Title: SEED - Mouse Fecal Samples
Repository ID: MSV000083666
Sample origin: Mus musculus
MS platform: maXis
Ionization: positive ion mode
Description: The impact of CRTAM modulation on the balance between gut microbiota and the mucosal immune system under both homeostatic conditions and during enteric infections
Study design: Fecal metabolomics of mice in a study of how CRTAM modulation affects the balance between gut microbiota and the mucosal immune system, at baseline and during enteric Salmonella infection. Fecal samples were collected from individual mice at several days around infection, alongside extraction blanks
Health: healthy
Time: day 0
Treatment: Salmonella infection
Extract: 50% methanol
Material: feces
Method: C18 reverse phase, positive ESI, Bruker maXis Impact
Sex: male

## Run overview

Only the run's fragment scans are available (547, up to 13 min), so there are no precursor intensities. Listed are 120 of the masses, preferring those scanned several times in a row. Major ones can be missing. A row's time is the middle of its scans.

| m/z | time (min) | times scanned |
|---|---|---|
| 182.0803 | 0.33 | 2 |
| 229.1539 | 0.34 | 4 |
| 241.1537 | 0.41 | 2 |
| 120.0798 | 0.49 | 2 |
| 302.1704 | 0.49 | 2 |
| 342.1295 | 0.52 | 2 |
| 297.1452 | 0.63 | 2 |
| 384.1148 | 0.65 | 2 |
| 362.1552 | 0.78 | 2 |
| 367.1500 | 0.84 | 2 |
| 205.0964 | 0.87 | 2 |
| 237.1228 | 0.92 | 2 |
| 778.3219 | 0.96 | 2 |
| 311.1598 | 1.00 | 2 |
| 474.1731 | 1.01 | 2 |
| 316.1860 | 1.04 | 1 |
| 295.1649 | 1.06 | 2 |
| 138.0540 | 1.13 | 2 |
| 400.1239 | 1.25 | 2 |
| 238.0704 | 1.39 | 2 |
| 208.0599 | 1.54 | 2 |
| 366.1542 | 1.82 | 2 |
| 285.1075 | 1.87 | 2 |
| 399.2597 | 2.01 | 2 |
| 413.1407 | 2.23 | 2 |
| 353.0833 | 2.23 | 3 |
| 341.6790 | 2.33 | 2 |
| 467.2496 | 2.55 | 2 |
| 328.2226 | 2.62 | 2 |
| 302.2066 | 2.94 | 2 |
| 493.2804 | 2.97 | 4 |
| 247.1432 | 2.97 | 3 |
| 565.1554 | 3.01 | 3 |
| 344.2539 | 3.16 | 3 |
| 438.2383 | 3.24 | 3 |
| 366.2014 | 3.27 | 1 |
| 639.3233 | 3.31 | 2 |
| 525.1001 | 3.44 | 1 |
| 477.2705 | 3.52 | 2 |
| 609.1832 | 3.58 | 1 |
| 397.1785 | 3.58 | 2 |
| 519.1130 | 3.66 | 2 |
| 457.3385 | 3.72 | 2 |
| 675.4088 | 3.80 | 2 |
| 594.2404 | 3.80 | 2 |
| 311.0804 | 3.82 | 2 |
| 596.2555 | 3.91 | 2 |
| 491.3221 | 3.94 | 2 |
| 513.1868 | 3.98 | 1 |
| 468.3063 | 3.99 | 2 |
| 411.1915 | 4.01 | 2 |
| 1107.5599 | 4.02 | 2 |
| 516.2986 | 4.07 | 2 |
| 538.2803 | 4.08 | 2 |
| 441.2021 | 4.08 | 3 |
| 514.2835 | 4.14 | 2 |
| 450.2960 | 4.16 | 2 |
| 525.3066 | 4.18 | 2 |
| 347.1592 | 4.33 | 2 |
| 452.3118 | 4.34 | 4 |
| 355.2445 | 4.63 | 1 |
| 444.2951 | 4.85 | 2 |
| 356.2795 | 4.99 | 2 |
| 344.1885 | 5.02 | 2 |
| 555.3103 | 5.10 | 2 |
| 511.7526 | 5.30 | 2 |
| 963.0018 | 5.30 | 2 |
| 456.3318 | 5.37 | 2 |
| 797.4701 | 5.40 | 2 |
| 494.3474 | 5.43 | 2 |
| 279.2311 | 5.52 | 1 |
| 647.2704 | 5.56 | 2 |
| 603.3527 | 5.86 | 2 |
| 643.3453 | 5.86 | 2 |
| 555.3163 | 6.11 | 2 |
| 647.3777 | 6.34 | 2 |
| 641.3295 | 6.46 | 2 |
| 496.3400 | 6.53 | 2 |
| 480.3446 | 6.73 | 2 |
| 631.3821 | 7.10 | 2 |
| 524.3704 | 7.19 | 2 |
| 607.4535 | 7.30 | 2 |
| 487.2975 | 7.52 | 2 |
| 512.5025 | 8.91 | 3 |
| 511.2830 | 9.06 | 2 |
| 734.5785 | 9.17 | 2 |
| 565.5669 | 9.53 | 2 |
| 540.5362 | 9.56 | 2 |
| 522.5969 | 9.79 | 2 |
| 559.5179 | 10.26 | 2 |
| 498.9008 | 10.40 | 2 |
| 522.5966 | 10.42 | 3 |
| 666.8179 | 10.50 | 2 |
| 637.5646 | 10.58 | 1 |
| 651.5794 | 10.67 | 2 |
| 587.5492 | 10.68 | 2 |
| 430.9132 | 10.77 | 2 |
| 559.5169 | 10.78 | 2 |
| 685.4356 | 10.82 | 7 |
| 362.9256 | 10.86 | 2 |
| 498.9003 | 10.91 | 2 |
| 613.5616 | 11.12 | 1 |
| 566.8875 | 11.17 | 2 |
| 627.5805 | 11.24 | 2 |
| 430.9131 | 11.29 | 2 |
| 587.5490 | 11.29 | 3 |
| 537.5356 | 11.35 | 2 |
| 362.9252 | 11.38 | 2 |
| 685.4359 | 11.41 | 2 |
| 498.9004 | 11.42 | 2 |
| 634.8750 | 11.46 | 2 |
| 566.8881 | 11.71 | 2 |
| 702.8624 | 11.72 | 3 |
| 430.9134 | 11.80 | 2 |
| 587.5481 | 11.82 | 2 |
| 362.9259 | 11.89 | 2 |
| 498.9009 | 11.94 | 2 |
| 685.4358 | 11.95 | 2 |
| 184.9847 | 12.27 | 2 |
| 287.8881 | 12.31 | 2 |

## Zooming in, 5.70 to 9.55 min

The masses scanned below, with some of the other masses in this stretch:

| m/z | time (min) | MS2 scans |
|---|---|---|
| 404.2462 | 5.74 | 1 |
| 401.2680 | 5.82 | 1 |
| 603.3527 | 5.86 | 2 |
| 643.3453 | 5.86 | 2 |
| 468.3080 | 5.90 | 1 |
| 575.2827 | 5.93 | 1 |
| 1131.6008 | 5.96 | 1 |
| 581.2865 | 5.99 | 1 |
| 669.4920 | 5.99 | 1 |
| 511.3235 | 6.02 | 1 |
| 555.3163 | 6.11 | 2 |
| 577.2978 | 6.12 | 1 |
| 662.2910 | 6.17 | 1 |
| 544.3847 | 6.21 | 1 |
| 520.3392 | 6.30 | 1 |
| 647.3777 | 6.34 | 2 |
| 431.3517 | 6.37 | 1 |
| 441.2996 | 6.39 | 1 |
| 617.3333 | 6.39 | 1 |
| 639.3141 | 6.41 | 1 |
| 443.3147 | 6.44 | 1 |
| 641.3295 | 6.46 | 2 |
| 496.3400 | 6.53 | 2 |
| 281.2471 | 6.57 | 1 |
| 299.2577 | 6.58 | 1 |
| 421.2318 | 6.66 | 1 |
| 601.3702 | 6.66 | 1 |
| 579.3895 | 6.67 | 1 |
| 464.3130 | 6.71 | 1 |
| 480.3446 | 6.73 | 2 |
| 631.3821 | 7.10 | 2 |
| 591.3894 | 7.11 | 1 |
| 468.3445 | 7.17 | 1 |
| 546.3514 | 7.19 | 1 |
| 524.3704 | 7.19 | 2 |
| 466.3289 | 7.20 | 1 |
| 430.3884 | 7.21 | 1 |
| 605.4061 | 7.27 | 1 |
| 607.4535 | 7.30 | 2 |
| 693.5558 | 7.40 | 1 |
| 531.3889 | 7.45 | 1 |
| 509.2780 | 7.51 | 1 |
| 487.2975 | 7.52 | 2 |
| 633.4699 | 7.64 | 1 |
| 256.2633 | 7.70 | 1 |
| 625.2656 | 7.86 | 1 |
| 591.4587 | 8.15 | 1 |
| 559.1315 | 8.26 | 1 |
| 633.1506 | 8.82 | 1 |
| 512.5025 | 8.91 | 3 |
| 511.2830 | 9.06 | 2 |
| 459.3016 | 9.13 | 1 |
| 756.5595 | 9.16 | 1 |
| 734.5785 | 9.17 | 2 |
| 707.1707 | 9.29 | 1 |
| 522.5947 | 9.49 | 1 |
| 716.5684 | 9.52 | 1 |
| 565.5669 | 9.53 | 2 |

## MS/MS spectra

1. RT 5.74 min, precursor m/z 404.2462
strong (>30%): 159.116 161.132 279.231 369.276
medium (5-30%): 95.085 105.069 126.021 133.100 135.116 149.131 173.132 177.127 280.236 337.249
Fragments with one fitting formula: 173.132 C13H17+, 161.132 C12H17+, 159.116 C12H15+, 135.116 C10H15+, 133.100 C10H13+, 105.069 C8H9+, 95.085 C7H11+.

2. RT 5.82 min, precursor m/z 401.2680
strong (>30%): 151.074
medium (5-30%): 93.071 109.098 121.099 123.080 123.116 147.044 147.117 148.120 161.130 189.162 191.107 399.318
The ion is C25H37O4+.
Assigned peaks: m/z 123.080 C8H11O+; m/z 123.116 C9H15+; m/z 147.044 C9H7O2+; m/z 147.117 C11H15+; m/z 151.074 C9H11O2+; m/z 189.162 C14H21+
Candidates for C25H36O4 [M+H]+, with the chance of each: 11'-carboxy-gamma-tocotrienol, CC(=CCCC1(C)CCc2cc(O)c(C)c(C)c2O1)CCC=C(C)CCC(=O)O 0.18; other 0.82

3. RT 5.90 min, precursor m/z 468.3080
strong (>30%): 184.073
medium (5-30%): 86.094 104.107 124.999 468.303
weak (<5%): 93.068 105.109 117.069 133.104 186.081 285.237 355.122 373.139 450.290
Level 3: LPC 14:0 | C22H46NO7P | [M+H]+.
Assigned peaks: m/z 104.107 C5H14NO+; m/z 124.999 C2H6O4P+; m/z 184.073 C5H15NO4P+; m/z 468.303 C22H47NO7P+ (precursor)

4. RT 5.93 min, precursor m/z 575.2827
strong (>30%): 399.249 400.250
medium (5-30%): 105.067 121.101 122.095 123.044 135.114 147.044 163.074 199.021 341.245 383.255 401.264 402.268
Ion formula probably C29H44NaO10+.
Assigned peaks: m/z 121.101 C9H13+; m/z 123.044 C7H7O2+; m/z 163.074 C10H11O2+; m/z 199.021 C6H8NaO6+; m/z 399.249 C23H36NaO4+

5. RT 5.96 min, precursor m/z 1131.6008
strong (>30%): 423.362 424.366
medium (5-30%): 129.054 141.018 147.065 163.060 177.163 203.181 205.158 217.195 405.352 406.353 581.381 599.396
Tentatively CC(CC(=O)O)C1CCC2C3C(O)CC4CC(OC5OC(C(=O)O)C(O)C(O)C5O)CCC4(C)C3CCC12C or a related isomer (C29H46O10, [2M+Na]+). Another ion of the same compound would help confirm this.
Assigned peaks: m/z 129.054 C6H9O3+; m/z 141.018 C6H5O4+; m/z 147.065 C6H11O4+; m/z 163.060 C6H11O5+; m/z 177.163 C13H21+; m/z 205.158 C14H21O+; m/z 423.362 C30H47O+

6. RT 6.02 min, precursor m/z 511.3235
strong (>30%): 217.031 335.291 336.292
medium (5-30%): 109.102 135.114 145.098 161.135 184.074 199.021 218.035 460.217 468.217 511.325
Ion formula probably C26H48NaO8+.
Assigned peaks: m/z 199.021 C6H8NaO6+; m/z 217.031 C6H10NaO7+; m/z 335.291 C20H40NaO2+; m/z 511.325 C26H48NaO8+ (precursor)

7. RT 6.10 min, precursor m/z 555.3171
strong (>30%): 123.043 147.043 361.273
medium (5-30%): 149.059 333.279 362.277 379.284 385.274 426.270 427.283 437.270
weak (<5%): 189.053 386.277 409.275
C29H47O10+; most likely C29H46O10 as [M+H]+. No structure assigned.
Assigned peaks: m/z 123.043 C7H7O2+; m/z 147.043 C9H7O2+; m/z 149.059 C9H9O2+; m/z 189.053 C11H9O3+; m/z 361.273 C23H37O3+; m/z 379.284 C23H39O4+; m/z 385.274 C25H37O3+; m/z 409.275 C20H41O8+; m/z 427.283 C27H39O4+; m/z 437.270 C21H41O9+

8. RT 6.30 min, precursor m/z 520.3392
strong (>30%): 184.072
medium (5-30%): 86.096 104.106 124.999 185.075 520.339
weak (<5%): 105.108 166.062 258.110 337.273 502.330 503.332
Fragments are those of a lysophosphatidylcholine. Mass fits LPC 18:2, C26H50NO7P, as [M+H]+.
Assigned peaks: m/z 86.096 C5H12N+; m/z 104.106 C5H14NO+; m/z 124.999 C2H6O4P+; m/z 184.072 C5H15NO4P+; m/z 520.339 C26H51NO7P+ (precursor)

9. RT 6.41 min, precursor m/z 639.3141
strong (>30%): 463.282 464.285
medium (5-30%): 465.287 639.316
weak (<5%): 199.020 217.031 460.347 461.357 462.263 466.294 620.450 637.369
C34H48NaO10+; most likely C34H48O10 as [M+Na]+. No structure assigned.
Assigned peaks: m/z 199.020 C6H8NaO6+; m/z 639.316 C34H48NaO10+ (precursor)

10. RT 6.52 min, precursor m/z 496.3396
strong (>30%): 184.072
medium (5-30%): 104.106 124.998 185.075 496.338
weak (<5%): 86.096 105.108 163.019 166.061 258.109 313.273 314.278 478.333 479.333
[M+H]+ of LPC 16:0, C24H50NO7P (rule-based lipid annotation).
Assigned peaks: m/z 86.096 C5H12N+; m/z 104.106 C5H14NO+; m/z 124.998 C2H6O4P+; m/z 184.072 C5H15NO4P+; m/z 496.338 C24H51NO7P+ (precursor)

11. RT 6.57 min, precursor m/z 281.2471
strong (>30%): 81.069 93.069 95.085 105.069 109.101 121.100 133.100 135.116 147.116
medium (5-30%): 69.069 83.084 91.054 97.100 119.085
The ion is C18H33O2+. Likely class: Fatty Acyls.
Assigned peaks: m/z 69.069 C5H9+; m/z 81.069 C6H9+; m/z 91.054 C7H7+; m/z 93.069 C7H9+; m/z 95.085 C7H11+; m/z 97.100 C7H13+; m/z 105.069 C8H9+; m/z 109.101 C8H13+; m/z 119.085 C9H11+; m/z 121.100 C9H13+; m/z 133.100 C10H13+; m/z 135.116 C10H15+; m/z 147.116 C11H15+

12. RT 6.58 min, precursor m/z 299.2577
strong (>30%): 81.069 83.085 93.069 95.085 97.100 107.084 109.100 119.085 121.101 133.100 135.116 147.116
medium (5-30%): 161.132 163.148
A weak lead: FA 18:1;O, C18H34O3, [M+H]+.
Assigned peaks: m/z 81.069 C6H9+; m/z 83.085 C6H11+; m/z 93.069 C7H9+; m/z 95.085 C7H11+; m/z 97.100 C7H13+; m/z 107.084 C8H11+; m/z 109.100 C8H13+; m/z 119.085 C9H11+; m/z 121.101 C9H13+; m/z 133.100 C10H13+; m/z 135.116 C10H15+; m/z 147.116 C11H15+; m/z 161.132 C12H17+

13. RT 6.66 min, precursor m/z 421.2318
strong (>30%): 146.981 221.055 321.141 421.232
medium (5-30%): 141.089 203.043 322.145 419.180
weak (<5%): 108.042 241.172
C18H39NaO7P+; most likely C18H39O7P as [M+Na]+. No structure assigned. Likely class: Organic phosphoric acids and derivatives.
Assigned peaks: m/z 146.981 C2H5NaO4P+; m/z 203.043 C6H13NaO4P+; m/z 321.141 C12H27NaO6P+; m/z 421.232 C18H39NaO7P+ (precursor)
Candidates for C18H39O7P [M+Na]+, with the chance of each: Tri(butoxyethyl)phosphate, CCCCOCCOP(=O)(OCCOCCCC)OCCOCCCC 0.17; other 0.83

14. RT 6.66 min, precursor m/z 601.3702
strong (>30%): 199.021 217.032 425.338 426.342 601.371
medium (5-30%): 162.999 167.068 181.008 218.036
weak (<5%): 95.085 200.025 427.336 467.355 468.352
The ion is C33H54NaO8+. Likely class: Steroids and steroid derivatives. Another ion of the same compound would help confirm this.
Assigned peaks: m/z 162.999 C6H4NaO4+; m/z 199.021 C6H8NaO6+; m/z 425.338 C27H46NaO2+; m/z 601.371 C33H54NaO8+ (precursor)

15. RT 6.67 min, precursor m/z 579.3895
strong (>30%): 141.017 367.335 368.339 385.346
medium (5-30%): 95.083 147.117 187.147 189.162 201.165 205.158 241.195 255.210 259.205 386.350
The ion is C33H55O8+. Likely class: Steroids and steroid derivatives.
Assigned peaks: m/z 141.017 C6H5O4+; m/z 147.117 C11H15+; m/z 187.147 C14H19+; m/z 189.162 C14H21+; m/z 205.158 C14H21O+; m/z 241.195 C18H25+; m/z 255.210 C19H27+; m/z 259.205 C18H27O+; m/z 367.335 C27H43+; m/z 385.346 C27H45O+

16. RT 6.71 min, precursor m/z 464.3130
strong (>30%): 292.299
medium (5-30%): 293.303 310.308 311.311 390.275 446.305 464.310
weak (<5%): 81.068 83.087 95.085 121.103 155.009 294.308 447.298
C23H47NO6P+; most likely C23H46NO6P as [M+H]+. No structure assigned. Likely class: Glycerophospholipids.
Assigned peaks: m/z 155.009 C3H8O5P+; m/z 292.299 C20H38N+; m/z 310.308 C20H40NO+; m/z 390.275 C20H41NO4P+ (C3H6O2 lost); m/z 464.310 C23H47NO6P+ (precursor)
Candidates for C23H46NO6P [M+H]+, with the chance of each: CCCCCC=CCC=CCCCCCCCCNCCOP(=O)(O)OCC(O)CO (in silico) 0.14; other 0.86

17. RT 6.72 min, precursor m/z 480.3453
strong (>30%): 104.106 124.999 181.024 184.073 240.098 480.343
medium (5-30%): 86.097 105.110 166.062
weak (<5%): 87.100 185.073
The ion is C24H51NO6P+. Likely class: Glycerophospholipids.
Assigned peaks: m/z 86.097 C5H12N+; m/z 104.106 C5H14NO+; m/z 124.999 C2H6O4P+; m/z 166.062 C5H13NO3P+; m/z 181.024 C5H10O5P+; m/z 184.073 C5H15NO4P+; m/z 240.098 C8H19NO5P+; m/z 480.343 C24H51NO6P+ (precursor)

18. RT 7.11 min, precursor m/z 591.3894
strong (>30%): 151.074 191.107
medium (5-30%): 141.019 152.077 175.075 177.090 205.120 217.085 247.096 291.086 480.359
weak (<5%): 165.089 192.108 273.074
The ion is C34H55O8+. Likely class: Prenol lipids.
Assigned peaks: m/z 151.074 C9H11O2+; m/z 175.075 C11H11O2+; m/z 177.090 C11H13O2+; m/z 205.120 C13H17O2+; m/z 217.085 C13H13O3+; m/z 247.096 C14H15O4+; m/z 273.074 C15H13O5+; m/z 291.086 C15H15O6+

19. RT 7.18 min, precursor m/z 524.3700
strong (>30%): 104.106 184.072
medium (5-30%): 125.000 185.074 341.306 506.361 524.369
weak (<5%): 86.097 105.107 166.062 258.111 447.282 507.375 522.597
Level 3: LPC 18:0 | C26H54NO7P | [M+H]+.
Assigned peaks: m/z 86.097 C5H12N+; m/z 104.106 C5H14NO+; m/z 125.000 C2H6O4P+; m/z 184.072 C5H15NO4P+; m/z 524.369 C26H55NO7P+ (precursor)

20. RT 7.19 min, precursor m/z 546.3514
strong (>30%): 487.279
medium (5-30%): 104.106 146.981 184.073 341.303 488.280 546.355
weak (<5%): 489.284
Elutes with scan 19, and together they fit one molecule, C26H54NO7P, as [M+H]+ there and [M+Na]+ here. Lipid LPC 18:0 (C26H54NO7P, [M+Na]+), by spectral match. (lysophosphatidylcholine).
Assigned peaks: m/z 104.106 C5H14NO+; m/z 146.981 C2H5NaO4P+; m/z 341.303 C21H41O3+; m/z 487.279 C23H45NaO7P+ (C3H9N lost); m/z 546.355 C26H54NNaO7P+ (precursor)

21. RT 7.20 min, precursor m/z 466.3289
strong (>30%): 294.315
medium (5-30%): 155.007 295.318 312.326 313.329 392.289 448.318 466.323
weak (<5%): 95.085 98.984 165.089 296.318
C23H49NO6P+; most likely C23H48NO6P as [M+H]+. No structure assigned. Likely class: Glycerophospholipids.
Assigned peaks: m/z 95.085 C7H11+; m/z 98.984 H4O4P+; m/z 294.315 C20H40N+; m/z 312.326 C20H42NO+; m/z 392.289 C20H43NO4P+ (C3H6O2 lost); m/z 448.318 C23H47NO5P+ (H2O lost); m/z 466.323 C23H49NO6P+ (precursor)
Candidates for C23H48NO6P [M+H]+, with the chance of each: CCCCCCCCC=CCCCCCCCCNCCOP(=O)(O)OCC(O)CO (in silico) 0.09; other 0.91

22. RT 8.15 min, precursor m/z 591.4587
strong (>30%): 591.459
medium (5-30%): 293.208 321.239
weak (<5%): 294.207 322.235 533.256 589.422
Ion formula probably C34H64NaO6+.

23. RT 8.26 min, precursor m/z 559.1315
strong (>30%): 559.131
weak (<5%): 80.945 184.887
Likely siloxane background ion. A better scan would help confirm this.

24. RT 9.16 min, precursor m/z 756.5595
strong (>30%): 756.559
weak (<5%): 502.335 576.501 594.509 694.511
Lipid HexCer 34:0;O4 (C40H79NO10, [M+Na]+); chains and positions are not fixed. Another ion of the same compound would help confirm this.
Assigned peaks: m/z 502.335 C26H48NO8+; m/z 594.509 C36H68NO5+; m/z 756.559 C40H79NNaO10+ (precursor)

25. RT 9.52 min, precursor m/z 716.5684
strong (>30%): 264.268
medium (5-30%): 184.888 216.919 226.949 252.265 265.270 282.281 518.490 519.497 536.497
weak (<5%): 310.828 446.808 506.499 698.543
A weak lead: HexCer 34:1;O3, C40H77NO9, [M+H]+. A better scan would help confirm this.
Assigned peaks: m/z 264.268 C18H34N+; m/z 518.490 C34H64NO2+

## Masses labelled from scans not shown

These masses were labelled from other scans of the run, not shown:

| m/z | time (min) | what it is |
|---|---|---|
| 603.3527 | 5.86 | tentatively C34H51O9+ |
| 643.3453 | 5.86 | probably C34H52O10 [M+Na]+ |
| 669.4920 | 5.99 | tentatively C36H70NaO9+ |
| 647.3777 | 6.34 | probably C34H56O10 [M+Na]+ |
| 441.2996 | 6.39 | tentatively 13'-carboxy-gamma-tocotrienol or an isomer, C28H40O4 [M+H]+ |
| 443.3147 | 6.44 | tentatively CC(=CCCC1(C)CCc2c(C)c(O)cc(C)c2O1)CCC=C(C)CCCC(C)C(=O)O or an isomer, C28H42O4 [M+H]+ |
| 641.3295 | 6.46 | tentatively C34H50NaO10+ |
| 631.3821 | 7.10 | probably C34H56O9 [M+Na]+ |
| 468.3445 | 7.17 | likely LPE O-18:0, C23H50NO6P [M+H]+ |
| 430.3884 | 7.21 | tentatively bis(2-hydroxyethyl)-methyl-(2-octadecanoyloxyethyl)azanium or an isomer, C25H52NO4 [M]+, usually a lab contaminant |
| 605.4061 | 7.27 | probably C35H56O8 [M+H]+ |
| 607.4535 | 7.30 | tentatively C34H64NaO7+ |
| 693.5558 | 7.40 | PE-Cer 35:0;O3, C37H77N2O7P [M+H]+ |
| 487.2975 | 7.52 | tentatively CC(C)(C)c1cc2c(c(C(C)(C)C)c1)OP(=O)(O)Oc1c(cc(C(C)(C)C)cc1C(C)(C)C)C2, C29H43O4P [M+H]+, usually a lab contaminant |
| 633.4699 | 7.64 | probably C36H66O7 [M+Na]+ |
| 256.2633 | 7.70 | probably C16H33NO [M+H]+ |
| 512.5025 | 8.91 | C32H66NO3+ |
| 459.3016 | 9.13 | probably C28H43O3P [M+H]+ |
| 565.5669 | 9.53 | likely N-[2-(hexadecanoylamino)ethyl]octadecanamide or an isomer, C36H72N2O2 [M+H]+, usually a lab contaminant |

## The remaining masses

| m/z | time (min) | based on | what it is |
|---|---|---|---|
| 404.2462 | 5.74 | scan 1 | unlabelled |
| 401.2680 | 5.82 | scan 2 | C25H37O4+ |
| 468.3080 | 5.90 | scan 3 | LPC 14:0, C22H46NO7P [M+H]+ |
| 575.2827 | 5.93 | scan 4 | tentatively C29H44NaO10+ |
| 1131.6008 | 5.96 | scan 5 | tentatively CC(CC(=O)O)C1CCC2C3C(O)CC4CC(OC5OC(C(=O)O)C(O)C(O)C5O)CCC4(C)C3CCC12C or an isomer, C29H46O10 [2M+Na]+ |
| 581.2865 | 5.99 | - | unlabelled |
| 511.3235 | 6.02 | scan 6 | tentatively C26H48NaO8+ |
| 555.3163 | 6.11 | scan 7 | probably C29H46O10 [M+H]+ |
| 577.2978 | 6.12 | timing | probably [M+Na]+ of the molecule that gives 555.3163 (C29H46O10) |
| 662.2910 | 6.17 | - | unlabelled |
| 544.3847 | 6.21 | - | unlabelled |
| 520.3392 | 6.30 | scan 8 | LPC 18:2, C26H50NO7P [M+H]+ |
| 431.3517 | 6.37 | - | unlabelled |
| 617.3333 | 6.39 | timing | probably [M+H]+ of the molecule that gives 639.3141 (C34H48O10) |
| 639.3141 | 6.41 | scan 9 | probably C34H48O10 [M+Na]+ |
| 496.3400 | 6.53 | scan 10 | LPC 16:0, C24H50NO7P [M+H]+ |
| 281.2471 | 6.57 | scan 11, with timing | probably [M+H-H2O]+ of the molecule that gives 299.2577 (tentatively FA 18:1;O) |
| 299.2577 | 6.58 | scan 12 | tentatively FA 18:1;O, C18H34O3 [M+H]+ |
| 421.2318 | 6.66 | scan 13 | probably C18H39O7P [M+Na]+ |
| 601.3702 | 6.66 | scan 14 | probably C33H54NaO8+ |
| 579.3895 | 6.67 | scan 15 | C33H55O8+ |
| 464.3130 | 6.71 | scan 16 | probably C23H46NO6P [M+H]+ |
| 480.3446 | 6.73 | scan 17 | C24H51NO6P+ |
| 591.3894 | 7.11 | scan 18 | C34H55O8+ |
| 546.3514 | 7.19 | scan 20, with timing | probably [M+Na]+ of the molecule that gives 524.3704 (LPC 18:0) |
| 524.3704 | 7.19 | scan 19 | LPC 18:0, C26H54NO7P [M+H]+ |
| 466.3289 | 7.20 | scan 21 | probably C23H48NO6P [M+H]+ |
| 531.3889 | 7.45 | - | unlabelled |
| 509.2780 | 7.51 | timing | probably [M+Na]+ of the molecule that gives 487.2975 (C29H43O4P), usually a lab contaminant |
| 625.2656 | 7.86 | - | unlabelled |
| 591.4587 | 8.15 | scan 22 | tentatively C34H64NaO6+ |
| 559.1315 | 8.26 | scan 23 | probably a siloxane background ion |
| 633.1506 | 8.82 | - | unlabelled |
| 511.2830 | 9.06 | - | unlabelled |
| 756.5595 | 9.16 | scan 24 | likely HexCer 34:0;O4, C40H79NO10 [M+Na]+ |
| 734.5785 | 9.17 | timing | probably [M+H]+ of the molecule that gives 756.5595 (likely HexCer 34:0;O4) |
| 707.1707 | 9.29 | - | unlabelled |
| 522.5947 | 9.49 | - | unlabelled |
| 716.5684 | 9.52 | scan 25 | tentatively HexCer 34:1;O3, C40H77NO9 [M+H]+ |

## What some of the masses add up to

- At 6.11 min, 2 masses probably come from one molecule, C29H46O10: 555.3163 [M+H]+ and 577.2978 [M+Na]+.
- At 6.41 min, 2 masses probably come from one molecule, C34H48O10: 639.3141 [M+Na]+ and 617.3333 [M+H]+.
- At 6.58 min, 2 masses probably come from one molecule, tentatively FA 18:1;O (C18H34O3): 299.2577 [M+H]+ and 281.2471 [M+H-H2O]+.
- At 7.19 min, 2 masses probably come from one molecule, LPC 18:0 (C26H54NO7P): 524.3704 [M+H]+ and 546.3514 [M+Na]+.
- At 7.52 min, 2 masses probably come from one molecule, tentatively CC(C)(C)c1cc2c(c(C(C)(C)C)c1)OP(=O)(O)Oc1c(cc(C(C)(C)C)cc1C(C)(C)C)C2 (C29H43O4P), usually a lab contaminant: 487.2975 [M+H]+ and 509.2780 [M+Na]+.
- At 9.16 min, 2 masses probably come from one molecule, likely HexCer 34:0;O4 (C40H79NO10): 756.5595 [M+Na]+ and 734.5785 [M+H]+.